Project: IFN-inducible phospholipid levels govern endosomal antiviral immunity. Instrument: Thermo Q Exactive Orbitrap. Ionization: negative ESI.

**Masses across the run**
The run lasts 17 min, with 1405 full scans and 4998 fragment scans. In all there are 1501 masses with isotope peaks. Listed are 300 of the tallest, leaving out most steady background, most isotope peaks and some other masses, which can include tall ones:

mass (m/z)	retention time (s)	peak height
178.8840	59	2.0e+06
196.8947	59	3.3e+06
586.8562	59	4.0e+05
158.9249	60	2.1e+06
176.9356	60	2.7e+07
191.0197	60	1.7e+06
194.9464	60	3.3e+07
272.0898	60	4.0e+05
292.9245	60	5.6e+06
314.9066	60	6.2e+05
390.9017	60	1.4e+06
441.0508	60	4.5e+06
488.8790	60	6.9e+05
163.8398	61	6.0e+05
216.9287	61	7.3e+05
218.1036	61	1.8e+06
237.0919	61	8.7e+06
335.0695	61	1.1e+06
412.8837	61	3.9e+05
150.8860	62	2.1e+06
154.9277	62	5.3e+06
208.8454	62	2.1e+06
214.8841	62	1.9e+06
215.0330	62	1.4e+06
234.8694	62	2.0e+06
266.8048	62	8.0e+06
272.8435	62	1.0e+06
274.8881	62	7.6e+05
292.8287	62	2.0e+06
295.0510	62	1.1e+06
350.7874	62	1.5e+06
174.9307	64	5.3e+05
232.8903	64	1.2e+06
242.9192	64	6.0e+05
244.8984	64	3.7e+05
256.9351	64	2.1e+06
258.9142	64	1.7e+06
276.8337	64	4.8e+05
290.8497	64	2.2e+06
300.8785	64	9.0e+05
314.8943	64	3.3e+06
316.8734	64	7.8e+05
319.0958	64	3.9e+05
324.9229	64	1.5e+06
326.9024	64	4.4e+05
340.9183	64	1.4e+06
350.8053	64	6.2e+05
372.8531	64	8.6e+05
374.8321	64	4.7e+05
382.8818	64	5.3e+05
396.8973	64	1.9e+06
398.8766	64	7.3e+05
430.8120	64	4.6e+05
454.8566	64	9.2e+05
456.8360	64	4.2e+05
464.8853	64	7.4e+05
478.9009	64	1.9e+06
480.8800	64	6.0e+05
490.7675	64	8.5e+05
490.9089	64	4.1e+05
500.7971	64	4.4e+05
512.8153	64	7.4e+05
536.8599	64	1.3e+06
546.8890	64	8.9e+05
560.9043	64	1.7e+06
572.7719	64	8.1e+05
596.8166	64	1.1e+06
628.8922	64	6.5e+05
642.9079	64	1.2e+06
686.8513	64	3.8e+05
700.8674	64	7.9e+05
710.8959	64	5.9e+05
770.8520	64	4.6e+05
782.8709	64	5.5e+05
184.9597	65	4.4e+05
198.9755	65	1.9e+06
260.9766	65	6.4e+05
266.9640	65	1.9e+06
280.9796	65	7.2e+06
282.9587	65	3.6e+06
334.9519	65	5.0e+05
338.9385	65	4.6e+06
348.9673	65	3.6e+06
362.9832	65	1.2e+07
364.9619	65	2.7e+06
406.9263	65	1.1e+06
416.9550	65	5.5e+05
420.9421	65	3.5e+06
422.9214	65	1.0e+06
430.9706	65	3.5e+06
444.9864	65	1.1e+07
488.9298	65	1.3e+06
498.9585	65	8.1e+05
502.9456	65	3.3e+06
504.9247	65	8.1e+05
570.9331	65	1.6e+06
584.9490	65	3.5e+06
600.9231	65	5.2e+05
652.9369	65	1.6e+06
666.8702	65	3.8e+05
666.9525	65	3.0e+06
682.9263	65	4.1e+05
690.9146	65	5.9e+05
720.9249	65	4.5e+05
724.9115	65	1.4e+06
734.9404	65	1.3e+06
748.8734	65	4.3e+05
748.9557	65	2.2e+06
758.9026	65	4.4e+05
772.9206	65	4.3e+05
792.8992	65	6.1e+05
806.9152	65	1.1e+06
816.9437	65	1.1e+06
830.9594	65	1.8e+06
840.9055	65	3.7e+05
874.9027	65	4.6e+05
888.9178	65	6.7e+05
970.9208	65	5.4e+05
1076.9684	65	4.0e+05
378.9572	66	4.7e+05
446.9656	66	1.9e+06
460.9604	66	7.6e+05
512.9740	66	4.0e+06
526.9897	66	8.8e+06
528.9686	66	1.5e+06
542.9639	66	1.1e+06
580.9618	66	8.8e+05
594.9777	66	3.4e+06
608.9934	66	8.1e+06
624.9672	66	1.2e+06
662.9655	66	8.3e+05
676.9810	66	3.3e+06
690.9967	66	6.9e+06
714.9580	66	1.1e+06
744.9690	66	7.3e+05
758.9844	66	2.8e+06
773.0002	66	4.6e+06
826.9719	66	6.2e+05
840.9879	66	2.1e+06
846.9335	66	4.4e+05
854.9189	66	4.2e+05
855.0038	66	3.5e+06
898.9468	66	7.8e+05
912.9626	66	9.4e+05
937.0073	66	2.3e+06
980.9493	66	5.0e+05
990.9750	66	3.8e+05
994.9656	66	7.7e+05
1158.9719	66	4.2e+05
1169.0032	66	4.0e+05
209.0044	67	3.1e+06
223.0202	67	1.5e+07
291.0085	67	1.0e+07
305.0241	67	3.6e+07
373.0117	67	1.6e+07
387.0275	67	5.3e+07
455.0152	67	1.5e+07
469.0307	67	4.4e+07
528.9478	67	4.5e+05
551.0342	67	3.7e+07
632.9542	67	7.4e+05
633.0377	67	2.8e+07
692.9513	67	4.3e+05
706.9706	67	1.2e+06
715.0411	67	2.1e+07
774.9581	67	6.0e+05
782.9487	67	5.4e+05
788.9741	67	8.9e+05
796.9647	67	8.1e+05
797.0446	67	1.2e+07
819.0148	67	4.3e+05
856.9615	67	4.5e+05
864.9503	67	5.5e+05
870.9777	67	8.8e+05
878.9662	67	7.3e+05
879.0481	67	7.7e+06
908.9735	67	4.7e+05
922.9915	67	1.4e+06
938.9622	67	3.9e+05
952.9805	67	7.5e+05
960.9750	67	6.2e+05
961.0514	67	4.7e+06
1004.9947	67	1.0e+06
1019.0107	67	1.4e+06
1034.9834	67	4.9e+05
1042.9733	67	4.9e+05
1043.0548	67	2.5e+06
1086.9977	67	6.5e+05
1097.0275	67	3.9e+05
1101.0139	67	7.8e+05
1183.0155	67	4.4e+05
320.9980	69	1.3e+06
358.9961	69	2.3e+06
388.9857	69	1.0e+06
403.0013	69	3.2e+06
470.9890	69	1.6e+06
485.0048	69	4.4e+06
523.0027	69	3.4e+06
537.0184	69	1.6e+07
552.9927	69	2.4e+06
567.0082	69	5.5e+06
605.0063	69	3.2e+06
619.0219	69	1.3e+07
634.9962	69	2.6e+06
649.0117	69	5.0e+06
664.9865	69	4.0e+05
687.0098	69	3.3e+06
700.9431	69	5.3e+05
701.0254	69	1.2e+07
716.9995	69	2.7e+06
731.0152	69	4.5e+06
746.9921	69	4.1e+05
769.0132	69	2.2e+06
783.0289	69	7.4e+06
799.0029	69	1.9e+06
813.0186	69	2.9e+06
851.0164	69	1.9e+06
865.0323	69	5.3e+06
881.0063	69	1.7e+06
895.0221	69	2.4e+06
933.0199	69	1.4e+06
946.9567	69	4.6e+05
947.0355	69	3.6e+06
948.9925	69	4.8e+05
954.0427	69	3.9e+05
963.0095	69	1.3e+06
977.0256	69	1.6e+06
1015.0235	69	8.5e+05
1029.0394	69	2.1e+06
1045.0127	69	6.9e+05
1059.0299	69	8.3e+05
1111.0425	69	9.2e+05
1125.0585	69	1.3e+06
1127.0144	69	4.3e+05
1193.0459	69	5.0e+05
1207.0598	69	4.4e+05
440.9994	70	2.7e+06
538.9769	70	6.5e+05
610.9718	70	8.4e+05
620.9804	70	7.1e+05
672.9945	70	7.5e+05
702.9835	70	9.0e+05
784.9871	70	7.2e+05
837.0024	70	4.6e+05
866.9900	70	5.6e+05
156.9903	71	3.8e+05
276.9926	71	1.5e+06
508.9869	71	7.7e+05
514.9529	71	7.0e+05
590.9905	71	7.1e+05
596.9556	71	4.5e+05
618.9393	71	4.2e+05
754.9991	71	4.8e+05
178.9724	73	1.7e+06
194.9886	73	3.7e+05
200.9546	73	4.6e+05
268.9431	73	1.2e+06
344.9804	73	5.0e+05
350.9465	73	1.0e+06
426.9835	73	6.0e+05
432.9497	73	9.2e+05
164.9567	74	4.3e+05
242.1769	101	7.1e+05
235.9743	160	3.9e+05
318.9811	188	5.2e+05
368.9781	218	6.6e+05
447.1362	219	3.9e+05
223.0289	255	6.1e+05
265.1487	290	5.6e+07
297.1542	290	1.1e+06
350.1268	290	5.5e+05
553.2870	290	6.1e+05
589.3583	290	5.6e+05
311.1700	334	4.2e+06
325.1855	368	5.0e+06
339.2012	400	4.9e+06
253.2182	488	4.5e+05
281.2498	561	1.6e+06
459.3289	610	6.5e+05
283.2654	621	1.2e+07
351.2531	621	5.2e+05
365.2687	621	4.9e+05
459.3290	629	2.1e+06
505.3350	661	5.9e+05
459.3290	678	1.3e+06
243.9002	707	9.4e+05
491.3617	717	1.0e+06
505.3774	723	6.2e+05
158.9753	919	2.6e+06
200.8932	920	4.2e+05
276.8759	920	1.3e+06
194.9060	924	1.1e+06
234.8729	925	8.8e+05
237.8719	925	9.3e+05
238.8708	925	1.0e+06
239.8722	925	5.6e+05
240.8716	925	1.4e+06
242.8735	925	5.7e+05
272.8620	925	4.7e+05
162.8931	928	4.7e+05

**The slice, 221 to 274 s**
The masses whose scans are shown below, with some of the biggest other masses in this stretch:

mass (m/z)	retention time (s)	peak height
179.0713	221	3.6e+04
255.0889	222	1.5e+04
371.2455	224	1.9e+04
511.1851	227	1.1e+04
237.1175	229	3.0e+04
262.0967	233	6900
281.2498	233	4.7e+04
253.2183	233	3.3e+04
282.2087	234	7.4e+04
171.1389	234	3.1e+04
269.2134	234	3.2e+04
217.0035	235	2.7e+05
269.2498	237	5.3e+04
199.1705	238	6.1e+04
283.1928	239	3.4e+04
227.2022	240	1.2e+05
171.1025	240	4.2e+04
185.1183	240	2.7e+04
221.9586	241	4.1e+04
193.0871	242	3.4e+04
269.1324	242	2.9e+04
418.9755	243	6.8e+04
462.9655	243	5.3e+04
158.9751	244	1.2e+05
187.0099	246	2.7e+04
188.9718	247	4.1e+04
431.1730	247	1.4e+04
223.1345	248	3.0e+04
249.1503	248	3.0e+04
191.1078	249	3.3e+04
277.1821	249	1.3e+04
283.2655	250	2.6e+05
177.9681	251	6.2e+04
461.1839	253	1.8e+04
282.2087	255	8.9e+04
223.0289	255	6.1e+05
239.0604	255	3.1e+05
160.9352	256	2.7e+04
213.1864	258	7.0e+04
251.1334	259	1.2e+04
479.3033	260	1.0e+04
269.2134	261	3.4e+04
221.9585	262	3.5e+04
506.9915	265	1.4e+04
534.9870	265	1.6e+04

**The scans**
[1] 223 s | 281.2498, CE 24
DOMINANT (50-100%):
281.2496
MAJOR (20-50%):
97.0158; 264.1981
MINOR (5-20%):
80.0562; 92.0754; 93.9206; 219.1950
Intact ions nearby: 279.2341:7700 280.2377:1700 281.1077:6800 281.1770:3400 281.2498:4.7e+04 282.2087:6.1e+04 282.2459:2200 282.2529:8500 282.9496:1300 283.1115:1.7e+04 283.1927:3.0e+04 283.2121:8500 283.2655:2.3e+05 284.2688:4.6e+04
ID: Best ion formula, uncertain: C18H33O2-. A better scan would help confirm this.

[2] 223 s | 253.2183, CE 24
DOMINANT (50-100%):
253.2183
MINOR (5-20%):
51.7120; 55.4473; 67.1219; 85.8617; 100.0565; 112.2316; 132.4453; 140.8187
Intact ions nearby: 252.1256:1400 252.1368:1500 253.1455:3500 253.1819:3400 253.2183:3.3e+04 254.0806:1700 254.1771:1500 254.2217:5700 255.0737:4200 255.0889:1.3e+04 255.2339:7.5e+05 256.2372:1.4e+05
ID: Best ion formula, uncertain: C16H29O2-. A better scan would help confirm this. Much of the strong signal is not assigned to this ion.

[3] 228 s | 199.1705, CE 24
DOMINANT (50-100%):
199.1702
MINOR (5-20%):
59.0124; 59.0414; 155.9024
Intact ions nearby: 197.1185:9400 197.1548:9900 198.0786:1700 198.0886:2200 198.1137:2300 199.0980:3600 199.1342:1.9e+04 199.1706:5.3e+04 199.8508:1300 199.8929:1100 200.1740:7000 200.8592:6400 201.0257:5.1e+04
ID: Best ion formula, uncertain: C12H23O2-.

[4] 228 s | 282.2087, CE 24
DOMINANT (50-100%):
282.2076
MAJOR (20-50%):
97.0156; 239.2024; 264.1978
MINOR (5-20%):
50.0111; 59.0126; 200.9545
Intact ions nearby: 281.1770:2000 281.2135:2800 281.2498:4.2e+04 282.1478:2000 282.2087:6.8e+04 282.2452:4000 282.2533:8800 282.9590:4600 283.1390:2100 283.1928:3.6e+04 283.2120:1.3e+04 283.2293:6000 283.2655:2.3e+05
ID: Best ion formula, uncertain: C16H28NO3-.
Annotated peaks: 282.2076 C16H28NO3- (precursor); 264.1978 C16H26NO2- (H2O lost); 239.2024 C15H27O2- (HNCO lost); 59.0126 C2H3O2-

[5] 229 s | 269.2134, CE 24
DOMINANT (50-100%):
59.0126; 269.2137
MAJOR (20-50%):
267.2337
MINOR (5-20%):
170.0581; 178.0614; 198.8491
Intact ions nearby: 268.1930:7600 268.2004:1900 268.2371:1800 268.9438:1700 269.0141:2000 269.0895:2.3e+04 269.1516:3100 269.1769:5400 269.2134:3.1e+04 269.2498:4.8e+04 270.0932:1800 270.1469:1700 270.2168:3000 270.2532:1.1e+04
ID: Best ion formula, uncertain: C16H29O3-. A better scan would help confirm this. The spectrum may be mixed.
Annotated peaks: 269.2137 C16H29O3- (precursor); 59.0126 C2H3O2-

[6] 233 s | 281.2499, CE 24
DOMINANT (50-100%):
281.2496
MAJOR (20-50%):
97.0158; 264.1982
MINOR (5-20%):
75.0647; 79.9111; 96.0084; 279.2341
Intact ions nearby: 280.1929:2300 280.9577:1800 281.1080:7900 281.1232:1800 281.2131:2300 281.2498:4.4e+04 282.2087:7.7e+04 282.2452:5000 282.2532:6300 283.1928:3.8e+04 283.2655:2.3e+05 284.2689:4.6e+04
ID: Best ion formula, uncertain: C18H33O2-. A better scan would help confirm this.

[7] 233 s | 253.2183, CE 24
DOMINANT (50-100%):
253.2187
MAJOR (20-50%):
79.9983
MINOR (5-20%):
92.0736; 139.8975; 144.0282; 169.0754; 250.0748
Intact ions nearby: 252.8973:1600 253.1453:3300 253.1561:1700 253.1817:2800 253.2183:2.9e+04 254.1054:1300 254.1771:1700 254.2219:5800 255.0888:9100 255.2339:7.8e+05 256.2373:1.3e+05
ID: Ion formula C16H29O2-; adduct and structure open. A better scan would help confirm this.

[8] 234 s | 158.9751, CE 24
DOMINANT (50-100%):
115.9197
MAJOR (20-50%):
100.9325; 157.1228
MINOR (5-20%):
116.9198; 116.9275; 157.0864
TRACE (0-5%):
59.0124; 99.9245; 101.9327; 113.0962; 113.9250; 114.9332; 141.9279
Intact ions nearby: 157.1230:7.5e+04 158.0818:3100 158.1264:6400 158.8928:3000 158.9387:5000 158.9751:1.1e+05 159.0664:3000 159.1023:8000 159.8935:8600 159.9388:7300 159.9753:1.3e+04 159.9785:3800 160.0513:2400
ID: Likely inorganic or metal-containing ion.

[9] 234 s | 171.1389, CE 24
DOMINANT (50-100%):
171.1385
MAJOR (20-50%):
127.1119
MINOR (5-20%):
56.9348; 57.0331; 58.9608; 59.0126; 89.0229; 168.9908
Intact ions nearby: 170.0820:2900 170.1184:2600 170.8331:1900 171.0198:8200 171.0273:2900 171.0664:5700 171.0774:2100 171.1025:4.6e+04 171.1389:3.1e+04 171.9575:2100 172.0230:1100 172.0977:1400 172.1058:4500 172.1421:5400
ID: Ion formula C10H19O2-; adduct and structure open. A better scan would help confirm this. The spectrum may be mixed.

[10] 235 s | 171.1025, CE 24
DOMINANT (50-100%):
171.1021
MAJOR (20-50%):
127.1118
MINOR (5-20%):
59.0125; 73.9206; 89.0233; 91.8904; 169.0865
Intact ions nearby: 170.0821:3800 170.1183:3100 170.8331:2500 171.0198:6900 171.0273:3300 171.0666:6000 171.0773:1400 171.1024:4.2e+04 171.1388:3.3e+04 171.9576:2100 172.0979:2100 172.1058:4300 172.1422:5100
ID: Best ion formula, uncertain: C9H15O3-. A better scan would help confirm this. The spectrum may be mixed.
Annotated peaks: 171.1021 C9H15O3- (precursor); 127.1118 C8H15O- (CO2 lost); 89.0233 C3H5O3- (C6H10 lost); 59.0125 C2H3O2- (C7H12O lost)

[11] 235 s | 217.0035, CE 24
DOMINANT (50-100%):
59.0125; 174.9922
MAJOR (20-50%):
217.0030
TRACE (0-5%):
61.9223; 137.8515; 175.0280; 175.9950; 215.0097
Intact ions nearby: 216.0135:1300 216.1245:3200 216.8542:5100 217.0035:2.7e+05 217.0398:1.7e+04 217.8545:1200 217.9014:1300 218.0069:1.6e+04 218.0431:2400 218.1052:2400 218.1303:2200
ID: Losses from the precursor: C2H2O to 174.9922. Candidate ion formulas, none certain: C4H11O6P2-, score 0.67. The first would be C4H12O6P2 as [M-H]-. Assuming C4H11O6P2-: assigned product ions: 174.9922 C2H9O5P2-, 59.0125 C2H3O2-. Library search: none.

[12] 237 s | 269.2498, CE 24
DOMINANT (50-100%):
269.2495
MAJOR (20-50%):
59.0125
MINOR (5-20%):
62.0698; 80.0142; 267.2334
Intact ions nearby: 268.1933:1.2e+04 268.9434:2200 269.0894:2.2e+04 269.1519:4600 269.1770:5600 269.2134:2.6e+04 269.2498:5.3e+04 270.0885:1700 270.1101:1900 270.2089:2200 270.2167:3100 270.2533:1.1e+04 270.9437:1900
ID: Best ion formula, uncertain: C17H33O2-. The spectrum may be mixed.
Annotated peaks: 269.2495 C17H33O2- (precursor); 59.0125 C2H3O2-

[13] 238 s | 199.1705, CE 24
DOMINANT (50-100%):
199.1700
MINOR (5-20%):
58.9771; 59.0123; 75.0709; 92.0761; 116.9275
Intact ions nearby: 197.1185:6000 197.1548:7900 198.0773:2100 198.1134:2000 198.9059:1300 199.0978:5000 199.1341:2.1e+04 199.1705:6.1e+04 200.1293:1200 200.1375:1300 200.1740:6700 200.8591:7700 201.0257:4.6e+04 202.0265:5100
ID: Best ion formula, uncertain: C12H23O2-.

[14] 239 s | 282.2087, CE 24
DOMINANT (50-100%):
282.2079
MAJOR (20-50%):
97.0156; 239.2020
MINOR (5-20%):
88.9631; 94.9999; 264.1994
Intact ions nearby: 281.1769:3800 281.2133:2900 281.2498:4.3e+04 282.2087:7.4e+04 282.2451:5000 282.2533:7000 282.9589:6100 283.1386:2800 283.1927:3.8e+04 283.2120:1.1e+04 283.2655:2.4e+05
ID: Best ion formula, uncertain: C16H28NO3-. A better scan would help confirm this.
Annotated peaks: 282.2079 C16H28NO3- (precursor); 264.1994 C16H26NO2- (H2O lost); 239.2020 C15H27O2- (HNCO lost)

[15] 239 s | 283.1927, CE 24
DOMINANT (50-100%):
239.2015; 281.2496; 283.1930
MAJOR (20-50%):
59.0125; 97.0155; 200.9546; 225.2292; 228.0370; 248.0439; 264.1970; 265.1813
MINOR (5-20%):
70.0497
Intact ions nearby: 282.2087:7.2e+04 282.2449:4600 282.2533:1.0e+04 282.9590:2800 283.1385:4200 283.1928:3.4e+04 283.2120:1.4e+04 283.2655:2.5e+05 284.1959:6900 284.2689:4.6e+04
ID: Losses from the precursor: CO2 to 239.2015. Formula: undetermined. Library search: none. The spectrum may be mixed.

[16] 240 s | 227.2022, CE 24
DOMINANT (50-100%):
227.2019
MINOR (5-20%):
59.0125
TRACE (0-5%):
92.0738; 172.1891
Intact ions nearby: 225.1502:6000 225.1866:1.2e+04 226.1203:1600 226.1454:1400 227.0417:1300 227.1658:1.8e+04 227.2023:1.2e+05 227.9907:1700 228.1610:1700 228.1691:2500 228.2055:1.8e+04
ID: Best ion formula, uncertain: C14H27O2-.
Annotated peaks: 227.2019 C14H27O2- (precursor); 59.0125 C2H3O2- (C12H24 lost)
Possible structures for C14H28O2 [M-H]- (probability): 0.25 Dodecyl acetate, CCCCCCCCCCCCOC(C)=O; 0.75 none of these

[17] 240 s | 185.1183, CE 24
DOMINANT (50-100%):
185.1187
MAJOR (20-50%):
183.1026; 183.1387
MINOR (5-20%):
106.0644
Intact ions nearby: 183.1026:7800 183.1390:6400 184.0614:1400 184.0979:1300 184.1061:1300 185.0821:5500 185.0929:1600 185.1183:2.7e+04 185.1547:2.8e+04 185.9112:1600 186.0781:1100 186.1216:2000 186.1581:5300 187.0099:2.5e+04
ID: Best ion formula, uncertain: C10H17O3-. The spectrum may be mixed.

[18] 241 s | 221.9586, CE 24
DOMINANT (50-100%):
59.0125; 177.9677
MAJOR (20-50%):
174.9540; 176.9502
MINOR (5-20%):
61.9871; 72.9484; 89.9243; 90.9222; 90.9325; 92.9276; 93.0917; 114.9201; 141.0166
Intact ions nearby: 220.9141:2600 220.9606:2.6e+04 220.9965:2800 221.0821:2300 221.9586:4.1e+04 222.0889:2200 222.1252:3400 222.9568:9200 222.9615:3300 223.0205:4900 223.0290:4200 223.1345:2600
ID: Likely inorganic or metal-containing ion.

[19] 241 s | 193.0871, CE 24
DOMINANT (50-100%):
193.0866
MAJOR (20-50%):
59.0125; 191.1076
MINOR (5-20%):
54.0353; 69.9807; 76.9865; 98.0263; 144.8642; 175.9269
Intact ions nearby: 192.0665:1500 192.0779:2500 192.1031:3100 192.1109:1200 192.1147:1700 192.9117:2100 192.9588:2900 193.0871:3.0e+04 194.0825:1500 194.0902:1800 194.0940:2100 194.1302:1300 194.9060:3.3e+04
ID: Formula: undetermined. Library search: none.

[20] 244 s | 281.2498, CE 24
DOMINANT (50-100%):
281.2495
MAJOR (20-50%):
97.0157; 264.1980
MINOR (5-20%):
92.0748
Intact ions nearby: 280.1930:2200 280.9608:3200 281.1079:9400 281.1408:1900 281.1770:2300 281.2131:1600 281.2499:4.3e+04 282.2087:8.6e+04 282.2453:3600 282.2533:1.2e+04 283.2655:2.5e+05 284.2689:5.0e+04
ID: Best ion formula, uncertain: C18H33O2-. A better scan would help confirm this.

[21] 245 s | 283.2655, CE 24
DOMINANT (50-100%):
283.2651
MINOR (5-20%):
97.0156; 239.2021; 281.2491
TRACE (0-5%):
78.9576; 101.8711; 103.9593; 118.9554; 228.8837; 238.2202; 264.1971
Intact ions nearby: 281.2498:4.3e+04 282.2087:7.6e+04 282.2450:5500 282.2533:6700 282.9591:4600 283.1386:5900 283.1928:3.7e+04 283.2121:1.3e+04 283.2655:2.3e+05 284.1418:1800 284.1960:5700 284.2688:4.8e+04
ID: Ion formula C18H35O2-; adduct and structure open. A better scan would help confirm this.

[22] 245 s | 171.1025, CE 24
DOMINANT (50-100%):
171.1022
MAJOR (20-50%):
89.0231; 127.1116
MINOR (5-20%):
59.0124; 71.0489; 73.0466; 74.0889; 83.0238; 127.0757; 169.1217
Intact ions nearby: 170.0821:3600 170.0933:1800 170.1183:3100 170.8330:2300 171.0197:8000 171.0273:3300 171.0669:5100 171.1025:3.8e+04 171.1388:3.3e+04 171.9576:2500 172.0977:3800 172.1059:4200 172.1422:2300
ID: Best ion formula, uncertain: C9H15O3-. A better scan would help confirm this. The spectrum may be mixed.
Annotated peaks: 171.1022 C9H15O3- (precursor); 127.1116 C8H15O- (CO2 lost); 127.0757 C7H11O2- (C2H4O lost); 89.0231 C3H5O3- (C6H10 lost); 71.0489 C4H7O- (C5H8O2 lost)

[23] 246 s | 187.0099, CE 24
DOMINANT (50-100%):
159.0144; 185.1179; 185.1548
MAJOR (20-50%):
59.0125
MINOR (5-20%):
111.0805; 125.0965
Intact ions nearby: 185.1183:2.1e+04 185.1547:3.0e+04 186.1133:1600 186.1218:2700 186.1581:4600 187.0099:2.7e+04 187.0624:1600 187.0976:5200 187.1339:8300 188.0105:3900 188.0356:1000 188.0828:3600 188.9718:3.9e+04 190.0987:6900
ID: Losses from the precursor: CO to 159.0144. Formula: undetermined. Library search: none.

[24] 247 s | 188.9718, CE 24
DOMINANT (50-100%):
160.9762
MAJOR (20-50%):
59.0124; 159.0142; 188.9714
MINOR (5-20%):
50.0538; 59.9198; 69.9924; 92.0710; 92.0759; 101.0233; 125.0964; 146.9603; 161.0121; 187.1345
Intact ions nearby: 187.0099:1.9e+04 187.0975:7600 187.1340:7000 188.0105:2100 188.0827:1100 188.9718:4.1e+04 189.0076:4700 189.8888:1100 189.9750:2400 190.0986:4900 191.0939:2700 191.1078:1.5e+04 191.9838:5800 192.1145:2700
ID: Losses from the precursor: CO to 160.9762, C2H2O to 146.9603. Formula: undetermined. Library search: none.

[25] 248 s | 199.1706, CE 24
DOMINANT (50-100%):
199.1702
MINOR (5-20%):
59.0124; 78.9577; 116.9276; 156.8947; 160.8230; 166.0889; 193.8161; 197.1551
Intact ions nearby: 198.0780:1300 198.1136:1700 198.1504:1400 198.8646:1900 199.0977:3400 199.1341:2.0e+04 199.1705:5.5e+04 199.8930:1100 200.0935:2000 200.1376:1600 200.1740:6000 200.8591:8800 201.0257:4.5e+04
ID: Best ion formula, uncertain: C12H23O2-. A better scan would help confirm this.

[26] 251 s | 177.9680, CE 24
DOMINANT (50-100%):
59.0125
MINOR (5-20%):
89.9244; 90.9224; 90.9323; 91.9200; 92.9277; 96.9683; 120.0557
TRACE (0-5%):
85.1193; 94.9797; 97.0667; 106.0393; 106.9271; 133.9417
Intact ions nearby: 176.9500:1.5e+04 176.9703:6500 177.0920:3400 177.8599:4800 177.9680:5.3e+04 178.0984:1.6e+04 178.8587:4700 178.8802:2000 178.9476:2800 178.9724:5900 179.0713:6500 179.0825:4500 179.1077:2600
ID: Likely inorganic or metal-containing ion.

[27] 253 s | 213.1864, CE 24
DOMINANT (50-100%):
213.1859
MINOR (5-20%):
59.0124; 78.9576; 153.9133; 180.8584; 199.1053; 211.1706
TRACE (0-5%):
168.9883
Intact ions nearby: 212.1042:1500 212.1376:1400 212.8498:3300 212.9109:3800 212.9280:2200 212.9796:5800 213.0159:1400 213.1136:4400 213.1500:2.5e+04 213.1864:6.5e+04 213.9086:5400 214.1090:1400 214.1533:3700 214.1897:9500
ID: Best ion formula, uncertain: C13H25O2-. A better scan would help confirm this.

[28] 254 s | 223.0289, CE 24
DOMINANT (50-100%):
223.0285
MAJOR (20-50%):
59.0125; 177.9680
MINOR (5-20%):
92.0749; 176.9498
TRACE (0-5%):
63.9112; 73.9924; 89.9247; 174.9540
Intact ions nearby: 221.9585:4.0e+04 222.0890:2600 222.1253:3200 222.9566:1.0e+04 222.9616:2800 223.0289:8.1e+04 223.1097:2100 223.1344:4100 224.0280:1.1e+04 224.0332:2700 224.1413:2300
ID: Likely inorganic or metal-containing ion.

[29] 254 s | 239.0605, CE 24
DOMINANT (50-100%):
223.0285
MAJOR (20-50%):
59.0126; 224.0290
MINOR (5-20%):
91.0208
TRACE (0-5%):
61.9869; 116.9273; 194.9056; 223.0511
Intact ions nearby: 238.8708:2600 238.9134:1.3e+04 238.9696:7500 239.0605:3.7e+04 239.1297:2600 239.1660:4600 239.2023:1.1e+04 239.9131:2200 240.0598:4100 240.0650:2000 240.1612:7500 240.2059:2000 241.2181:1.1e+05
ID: Candidate ion formulas, none certain: C9H11N4O2S-, score 0.31. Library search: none. The spectrum may be mixed.

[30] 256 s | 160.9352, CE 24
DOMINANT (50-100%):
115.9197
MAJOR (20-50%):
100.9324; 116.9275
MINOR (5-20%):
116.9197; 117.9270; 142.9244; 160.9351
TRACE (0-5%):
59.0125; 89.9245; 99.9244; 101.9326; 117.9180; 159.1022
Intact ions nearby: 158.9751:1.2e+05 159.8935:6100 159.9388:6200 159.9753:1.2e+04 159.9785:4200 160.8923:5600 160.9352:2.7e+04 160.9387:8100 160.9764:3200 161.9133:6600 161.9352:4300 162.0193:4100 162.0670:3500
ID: Likely inorganic or metal-containing ion. The spectrum may be mixed.

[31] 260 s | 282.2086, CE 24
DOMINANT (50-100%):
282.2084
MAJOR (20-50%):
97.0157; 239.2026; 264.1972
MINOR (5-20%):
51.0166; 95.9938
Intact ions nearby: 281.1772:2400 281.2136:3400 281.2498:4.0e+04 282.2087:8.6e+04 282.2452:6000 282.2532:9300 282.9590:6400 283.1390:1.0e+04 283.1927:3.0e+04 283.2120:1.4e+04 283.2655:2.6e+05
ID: Ion formula C16H28NO3-; adduct and structure open. A better scan would help confirm this.
Annotated peaks: 282.2084 C16H28NO3- (precursor); 264.1972 C16H26NO2- (H2O lost); 239.2026 C15H27O2- (HNCO lost)

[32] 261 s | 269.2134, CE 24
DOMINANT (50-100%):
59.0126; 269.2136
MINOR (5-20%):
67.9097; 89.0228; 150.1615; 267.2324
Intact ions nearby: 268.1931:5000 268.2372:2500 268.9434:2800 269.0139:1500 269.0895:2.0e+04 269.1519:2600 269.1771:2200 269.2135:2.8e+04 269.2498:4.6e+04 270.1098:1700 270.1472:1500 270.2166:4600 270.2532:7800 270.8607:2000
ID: Best ion formula, uncertain: C16H29O3-. A better scan would help confirm this. The spectrum may be mixed.
Annotated peaks: 269.2136 C16H29O3- (precursor); 59.0126 C2H3O2-

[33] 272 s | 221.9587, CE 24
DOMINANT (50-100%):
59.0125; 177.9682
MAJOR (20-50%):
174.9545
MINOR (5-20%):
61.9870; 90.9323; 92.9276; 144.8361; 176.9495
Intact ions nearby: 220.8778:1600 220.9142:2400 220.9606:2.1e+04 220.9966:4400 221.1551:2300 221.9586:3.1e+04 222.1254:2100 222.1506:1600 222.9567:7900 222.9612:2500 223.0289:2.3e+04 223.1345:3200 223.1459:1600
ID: Likely inorganic or metal-containing ion.

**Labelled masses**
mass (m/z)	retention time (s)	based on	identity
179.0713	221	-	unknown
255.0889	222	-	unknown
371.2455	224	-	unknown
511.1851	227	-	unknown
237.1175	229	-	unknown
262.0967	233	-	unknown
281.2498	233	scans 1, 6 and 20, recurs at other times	tentatively C18H33O2- (perhaps background, or a peak's tail)
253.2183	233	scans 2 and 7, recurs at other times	tentatively C16H29O2- (the spectrum may be mixed) (perhaps background, or a peak's tail)
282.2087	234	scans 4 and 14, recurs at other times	tentatively C16H28NO3- (perhaps background, or a peak's tail)
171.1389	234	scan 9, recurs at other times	probably C10H19O2- (the spectrum may be mixed) (perhaps background, or a peak's tail)
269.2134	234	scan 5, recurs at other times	tentatively C16H29O3- (the spectrum may be mixed) (perhaps background, or a peak's tail)
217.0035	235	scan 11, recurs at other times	unknown (perhaps background, or a peak's tail)
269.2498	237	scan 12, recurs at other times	tentatively C17H33O2- (the spectrum may be mixed) (perhaps background, or a peak's tail)
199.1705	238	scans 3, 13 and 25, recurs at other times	tentatively C12H23O2- (perhaps background, or a peak's tail)
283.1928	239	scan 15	unknown
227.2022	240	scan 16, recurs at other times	tentatively C14H27O2- (perhaps background, or a peak's tail)
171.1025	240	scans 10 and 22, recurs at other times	tentatively C9H15O3- (the spectrum may be mixed) (perhaps background, or a peak's tail)
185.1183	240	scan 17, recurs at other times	tentatively C10H17O3- (the spectrum may be mixed) (perhaps background, or a peak's tail)
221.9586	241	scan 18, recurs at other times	probably an inorganic or metal-containing ion (perhaps background, or a peak's tail)
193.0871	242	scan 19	unknown
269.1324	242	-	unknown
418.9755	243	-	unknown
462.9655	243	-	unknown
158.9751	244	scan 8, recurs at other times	probably an inorganic or metal-containing ion (perhaps background, or a peak's tail)
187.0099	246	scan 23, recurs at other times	unknown (perhaps background, or a peak's tail)
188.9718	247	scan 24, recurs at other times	unknown (perhaps background, or a peak's tail)
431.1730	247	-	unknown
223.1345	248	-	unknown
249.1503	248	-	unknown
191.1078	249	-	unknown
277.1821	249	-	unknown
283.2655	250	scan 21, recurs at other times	probably C18H35O2- (perhaps background, or a peak's tail)
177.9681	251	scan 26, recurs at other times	probably an inorganic or metal-containing ion (perhaps background, or a peak's tail)
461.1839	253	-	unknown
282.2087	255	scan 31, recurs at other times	probably C16H28NO3- (perhaps background, or a peak's tail)
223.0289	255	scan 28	probably an inorganic or metal-containing ion
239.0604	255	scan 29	unknown
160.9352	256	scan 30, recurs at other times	probably an inorganic or metal-containing ion (perhaps background, or a peak's tail)
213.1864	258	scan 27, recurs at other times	tentatively C13H25O2- (perhaps background, or a peak's tail)
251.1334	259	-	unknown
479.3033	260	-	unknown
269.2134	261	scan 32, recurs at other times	tentatively C16H29O3- (the spectrum may be mixed) (perhaps background, or a peak's tail)
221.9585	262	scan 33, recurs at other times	probably an inorganic or metal-containing ion (perhaps background, or a peak's tail)
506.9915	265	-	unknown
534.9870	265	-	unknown